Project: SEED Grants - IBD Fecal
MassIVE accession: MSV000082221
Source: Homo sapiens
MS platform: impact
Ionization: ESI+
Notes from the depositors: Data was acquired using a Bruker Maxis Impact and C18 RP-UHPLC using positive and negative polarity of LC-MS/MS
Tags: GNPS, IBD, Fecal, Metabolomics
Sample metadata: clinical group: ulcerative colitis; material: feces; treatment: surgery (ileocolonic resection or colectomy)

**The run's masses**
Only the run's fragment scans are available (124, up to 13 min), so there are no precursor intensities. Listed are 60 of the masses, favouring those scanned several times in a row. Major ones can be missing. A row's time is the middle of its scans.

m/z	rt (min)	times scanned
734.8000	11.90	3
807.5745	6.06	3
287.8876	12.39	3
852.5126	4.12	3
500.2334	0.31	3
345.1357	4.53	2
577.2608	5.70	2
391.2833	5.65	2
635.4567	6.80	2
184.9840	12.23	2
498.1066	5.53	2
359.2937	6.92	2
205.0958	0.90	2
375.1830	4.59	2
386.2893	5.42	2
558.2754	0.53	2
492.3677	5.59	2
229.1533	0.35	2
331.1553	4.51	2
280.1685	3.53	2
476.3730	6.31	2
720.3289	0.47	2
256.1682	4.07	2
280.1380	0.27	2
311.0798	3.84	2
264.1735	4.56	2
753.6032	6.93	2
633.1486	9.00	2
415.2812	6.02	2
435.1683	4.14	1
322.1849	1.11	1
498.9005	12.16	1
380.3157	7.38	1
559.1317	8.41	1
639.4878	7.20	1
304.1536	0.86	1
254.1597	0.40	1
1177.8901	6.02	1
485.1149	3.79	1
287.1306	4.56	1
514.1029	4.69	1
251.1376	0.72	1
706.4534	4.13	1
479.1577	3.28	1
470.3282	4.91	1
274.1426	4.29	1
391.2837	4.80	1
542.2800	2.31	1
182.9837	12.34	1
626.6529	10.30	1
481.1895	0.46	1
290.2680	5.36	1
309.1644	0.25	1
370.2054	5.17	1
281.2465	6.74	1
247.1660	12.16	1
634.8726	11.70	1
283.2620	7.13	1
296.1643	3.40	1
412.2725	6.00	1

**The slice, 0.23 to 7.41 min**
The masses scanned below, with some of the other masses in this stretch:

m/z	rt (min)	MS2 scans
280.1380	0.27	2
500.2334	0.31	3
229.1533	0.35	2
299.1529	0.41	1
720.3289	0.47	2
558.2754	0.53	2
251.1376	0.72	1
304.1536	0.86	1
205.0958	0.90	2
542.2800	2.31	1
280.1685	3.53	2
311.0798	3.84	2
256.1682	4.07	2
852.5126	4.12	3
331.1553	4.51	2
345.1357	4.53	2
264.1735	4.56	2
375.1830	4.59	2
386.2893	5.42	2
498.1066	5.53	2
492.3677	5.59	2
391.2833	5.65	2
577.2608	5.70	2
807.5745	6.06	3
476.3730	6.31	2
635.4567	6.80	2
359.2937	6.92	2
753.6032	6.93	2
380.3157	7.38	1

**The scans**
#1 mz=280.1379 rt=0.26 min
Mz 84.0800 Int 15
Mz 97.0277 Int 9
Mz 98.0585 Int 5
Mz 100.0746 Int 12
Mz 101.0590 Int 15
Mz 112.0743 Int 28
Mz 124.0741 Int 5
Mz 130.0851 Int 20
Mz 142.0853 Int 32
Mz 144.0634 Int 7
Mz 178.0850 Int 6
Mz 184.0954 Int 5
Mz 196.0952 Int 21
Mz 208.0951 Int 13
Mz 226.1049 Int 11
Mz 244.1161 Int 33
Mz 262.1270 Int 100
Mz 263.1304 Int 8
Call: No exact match. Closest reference: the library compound, CC(CO)NC(C=O)C(O)C(O)C(O)CO ([M+H]+ 238.1285), shifted by +42.0106 (+C2H2O). Ion C11H22NO7+, neutral C11H21NO7. The formula is firmer than the structure.
Peaks:
84.0800 C5H10N+
97.0277 C5H5O2+
98.0585 C5H8NO+
100.0746 C5H10NO+
112.0743 C6H10NO+
124.0741 C7H10NO+
130.0851 C6H12NO2+
142.0853 C7H12NO2+
144.0634 C6H10NO3+
184.0954 C9H14NO3+
196.0952 C10H14NO3+
208.0951 C11H14NO3+
226.1049 C11H16NO4+ (3 H2O lost)
244.1161 C11H18NO5+ (2 H2O lost)
262.1270 C11H20NO6+ (H2O lost)

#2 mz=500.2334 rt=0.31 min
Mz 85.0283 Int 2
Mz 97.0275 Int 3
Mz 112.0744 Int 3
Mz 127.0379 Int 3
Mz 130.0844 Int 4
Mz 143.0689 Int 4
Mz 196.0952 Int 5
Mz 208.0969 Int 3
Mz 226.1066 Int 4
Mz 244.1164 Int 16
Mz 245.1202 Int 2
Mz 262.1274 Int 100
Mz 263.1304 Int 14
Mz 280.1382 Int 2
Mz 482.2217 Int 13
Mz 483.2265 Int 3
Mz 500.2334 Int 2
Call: C20H38NO13+; most likely C20H37NO13 as [M+H]+. No structure assigned. This scan alone may not settle the call.
Peaks:
130.0844 C6H12NO2+
143.0689 C7H11O3+
196.0952 C10H14NO3+
226.1066 C11H16NO4+
244.1164 C11H18NO5+
262.1274 C11H20NO6+
482.2217 C20H36NO12+ (H2O lost)
500.2334 precursor

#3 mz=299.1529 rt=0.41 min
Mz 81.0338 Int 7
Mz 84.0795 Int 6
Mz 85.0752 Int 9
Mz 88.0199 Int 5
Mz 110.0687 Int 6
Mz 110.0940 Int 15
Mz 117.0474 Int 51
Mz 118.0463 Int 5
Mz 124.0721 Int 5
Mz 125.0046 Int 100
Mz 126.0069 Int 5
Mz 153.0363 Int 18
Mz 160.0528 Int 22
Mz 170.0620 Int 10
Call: C13H23N4O2S+; most likely C13H22N4O2S as [M+H]+. No structure assigned.
Peaks:
81.0338 C5H5O+
84.0795 C5H10N+
85.0752 C4H9N2+
88.0199 C3H6NS+
117.0474 C4H9N2S+
125.0046 C6H5OS+
153.0363 C8H9OS+
160.0528 C5H10N3OS+
170.0620 C8H12NOS+

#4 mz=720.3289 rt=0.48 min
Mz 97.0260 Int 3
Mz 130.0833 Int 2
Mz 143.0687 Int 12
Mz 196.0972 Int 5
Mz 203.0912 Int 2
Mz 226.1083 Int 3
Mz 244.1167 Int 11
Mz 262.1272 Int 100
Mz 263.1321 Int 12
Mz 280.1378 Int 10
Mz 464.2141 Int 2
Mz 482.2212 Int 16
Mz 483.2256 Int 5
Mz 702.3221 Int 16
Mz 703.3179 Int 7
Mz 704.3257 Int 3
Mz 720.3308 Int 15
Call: Formula C40H42FN7O5 ([M+H]+), rings plus double bonds: 23. No structure assigned.
Peaks:
143.0687 C7H11O3+
262.1272 C12H16N5O2+
720.3308 precursor

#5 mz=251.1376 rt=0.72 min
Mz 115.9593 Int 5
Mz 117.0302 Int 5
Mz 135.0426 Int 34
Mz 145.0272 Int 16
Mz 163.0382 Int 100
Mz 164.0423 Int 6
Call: Likely Caffeoyl putrescin, NCCCCNC(=O)C=Cc1ccc(O)c(O)c1 (C13H18N2O3, [M+H]+). Class: Cinnamic acids and derivatives.
Peaks:
135.0426 C8H7O2+ (*C=Cc1ccc(O)c(O)c1)
163.0382 C9H7O3+ caffeoyl acylium
Ranked candidates for C13H18N2O3 [M+H]+:
0.88 Caffeoyl putrescin, NCCCCNC(=O)C=Cc1ccc(O)c(O)c1
0.12 something else

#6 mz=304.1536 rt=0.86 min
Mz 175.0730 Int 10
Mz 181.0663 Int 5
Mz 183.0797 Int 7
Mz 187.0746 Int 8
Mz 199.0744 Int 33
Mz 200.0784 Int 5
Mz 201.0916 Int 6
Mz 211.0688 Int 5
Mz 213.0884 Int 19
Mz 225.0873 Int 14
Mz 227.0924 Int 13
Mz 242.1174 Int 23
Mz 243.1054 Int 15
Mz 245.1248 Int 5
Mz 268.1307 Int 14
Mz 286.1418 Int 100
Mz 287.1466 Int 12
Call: C17H22NO4+; most likely C17H21NO4 as [M+H]+. No structure assigned.
Peaks:
175.0730 C11H11O2+
183.0797 C13H11O+
187.0746 C12H11O2+
199.0744 C13H11O2+
213.0884 C14H13O2+ (C3H9NO2 lost)
227.0924 C14H13NO2+•
268.1307 C17H18NO2+ (2 H2O lost)
286.1418 C17H20NO3+ (H2O lost)
Ranked candidates for C17H21NO4 [M+H]+:
0.38 nor-6-Oxycodol, COc1ccc2c3c1OC1C(O)CCC4(O)C(C2)NCCC314
0.11 Hydromorphinol, CN1CCC23c4c5ccc(O)c4OC2C(O)CCC3(O)C1C5
0.07 COc1ccc2c(c1O)C13CCNC(C2)C1(O)CCC(=O)C3
0.44 something else

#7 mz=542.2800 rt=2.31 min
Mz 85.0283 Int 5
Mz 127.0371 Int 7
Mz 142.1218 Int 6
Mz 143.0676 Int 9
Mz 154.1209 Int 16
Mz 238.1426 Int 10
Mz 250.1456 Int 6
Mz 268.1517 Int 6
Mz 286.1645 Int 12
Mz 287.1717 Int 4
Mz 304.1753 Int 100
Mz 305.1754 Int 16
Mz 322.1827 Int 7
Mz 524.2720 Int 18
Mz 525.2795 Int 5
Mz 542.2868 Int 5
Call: Small ions: 142.1218 C8H16NO+. Tentative formulas, best first: C27H41N3NaO7+ 0.10.

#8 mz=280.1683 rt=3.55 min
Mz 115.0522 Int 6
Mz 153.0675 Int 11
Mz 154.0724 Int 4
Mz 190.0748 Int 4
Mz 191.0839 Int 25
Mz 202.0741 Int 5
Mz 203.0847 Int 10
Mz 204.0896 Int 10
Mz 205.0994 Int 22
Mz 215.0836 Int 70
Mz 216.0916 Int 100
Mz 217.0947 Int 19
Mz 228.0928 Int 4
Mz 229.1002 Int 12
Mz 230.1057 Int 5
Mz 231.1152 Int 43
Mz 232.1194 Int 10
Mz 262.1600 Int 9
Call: Tentative formulas, best first: C19H22NO+ 0.91. The first would be C19H21NO as [M+H]+. If C19H22NO+: peaks explained: 231.1152 C18H15+, 205.0994 C16H13+, 203.0847 C16H11+, 191.0839 C15H11+.

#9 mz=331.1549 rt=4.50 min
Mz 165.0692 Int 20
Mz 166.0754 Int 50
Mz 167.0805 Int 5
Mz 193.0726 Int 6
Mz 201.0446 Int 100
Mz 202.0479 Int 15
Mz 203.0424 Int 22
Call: Likely 2-[4-[(4-chlorophenyl)-phenylmethyl]piperazin-1-yl]ethanol, OCCN1CCN(C(c2ccccc2)c2ccc(Cl)cc2)CC1 (C19H23ClN2O, [M+H]+).
Peaks:
165.0692 C13H9+
166.0754 C13H10+•
201.0446 C13H10Cl+ (*C(c1ccccc1)c1ccc(Cl)cc1)
Ranked candidates for C19H23ClN2O [M+H]+:
0.74 2-[4-[(4-chlorophenyl)-phenylmethyl]piperazin-1-yl]ethanol, OCCN1CCN(C(c2ccccc2)c2ccc(Cl)cc2)CC1
0.26 something else

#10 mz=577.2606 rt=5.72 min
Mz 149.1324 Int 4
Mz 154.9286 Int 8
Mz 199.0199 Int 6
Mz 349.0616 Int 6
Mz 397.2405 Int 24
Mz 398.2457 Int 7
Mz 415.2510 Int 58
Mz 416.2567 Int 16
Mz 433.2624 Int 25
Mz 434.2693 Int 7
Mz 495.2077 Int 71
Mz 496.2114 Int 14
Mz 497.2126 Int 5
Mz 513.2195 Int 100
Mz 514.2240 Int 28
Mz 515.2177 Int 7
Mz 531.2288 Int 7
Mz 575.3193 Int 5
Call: Tentative composition C33H36FN2O6+. The selected precursor is its M+2 isotope peak.

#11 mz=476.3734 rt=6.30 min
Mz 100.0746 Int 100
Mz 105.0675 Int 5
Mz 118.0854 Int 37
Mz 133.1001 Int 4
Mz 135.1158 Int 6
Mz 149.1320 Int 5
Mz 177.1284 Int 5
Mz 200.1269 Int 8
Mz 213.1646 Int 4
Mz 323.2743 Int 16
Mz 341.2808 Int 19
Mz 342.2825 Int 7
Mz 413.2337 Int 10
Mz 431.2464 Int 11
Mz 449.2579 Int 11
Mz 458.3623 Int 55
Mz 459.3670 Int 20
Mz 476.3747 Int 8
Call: Losses from the precursor: H2O to 458.3623. Small ions: 135.1158 C10H15+, 118.0854 C5H12NO2+. Tentative formulas, best first: C26H54NO4S+ 0.17.

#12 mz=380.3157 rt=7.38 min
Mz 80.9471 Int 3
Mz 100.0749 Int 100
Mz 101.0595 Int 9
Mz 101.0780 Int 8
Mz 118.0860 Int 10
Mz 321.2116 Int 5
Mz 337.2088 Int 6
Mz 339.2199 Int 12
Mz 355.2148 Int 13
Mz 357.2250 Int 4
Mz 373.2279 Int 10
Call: Tentative formulas, best first: C23H42NO3+ 0.69. The first would be C23H41NO3 as [M+H]+. If C23H42NO3+: assigned ions: 118.0860 C5H12NO2+, 101.0595 C5H9O2+, 100.0749 C5H10NO+.

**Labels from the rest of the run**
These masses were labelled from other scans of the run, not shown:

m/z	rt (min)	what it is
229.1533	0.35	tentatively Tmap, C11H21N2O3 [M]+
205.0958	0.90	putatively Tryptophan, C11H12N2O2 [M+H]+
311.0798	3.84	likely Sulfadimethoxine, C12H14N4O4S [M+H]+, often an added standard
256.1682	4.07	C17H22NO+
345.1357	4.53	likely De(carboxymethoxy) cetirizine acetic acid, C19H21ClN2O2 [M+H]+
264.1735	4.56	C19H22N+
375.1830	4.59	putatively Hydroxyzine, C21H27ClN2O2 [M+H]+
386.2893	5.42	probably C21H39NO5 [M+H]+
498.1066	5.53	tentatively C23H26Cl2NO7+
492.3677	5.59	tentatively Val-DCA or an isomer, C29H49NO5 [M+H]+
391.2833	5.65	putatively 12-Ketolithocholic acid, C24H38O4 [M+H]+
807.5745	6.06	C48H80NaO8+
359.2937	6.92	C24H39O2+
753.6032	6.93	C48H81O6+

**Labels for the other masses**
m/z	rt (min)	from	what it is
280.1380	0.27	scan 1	probably C11H21NO7 [M+H]+
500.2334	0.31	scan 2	probably C20H37NO13 [M+H]+
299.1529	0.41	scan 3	probably C13H22N4O2S [M+H]+
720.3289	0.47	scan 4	probably C40H42FN7O5 [M+H]+
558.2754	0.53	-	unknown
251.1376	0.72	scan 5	likely Caffeoyl putrescin, C13H18N2O3 [M+H]+
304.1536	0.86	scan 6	probably C17H21NO4 [M+H]+
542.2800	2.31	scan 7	unknown
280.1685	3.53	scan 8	unknown
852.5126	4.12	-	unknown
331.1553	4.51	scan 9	likely 2-[4-[(4-chlorophenyl)-phenylmethyl]piperazin-1-yl]ethanol, C19H23ClN2O [M+H]+
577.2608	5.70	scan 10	perhaps an isotope peak of C33H36FN2O6+
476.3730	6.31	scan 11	unknown
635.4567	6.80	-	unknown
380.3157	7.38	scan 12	unknown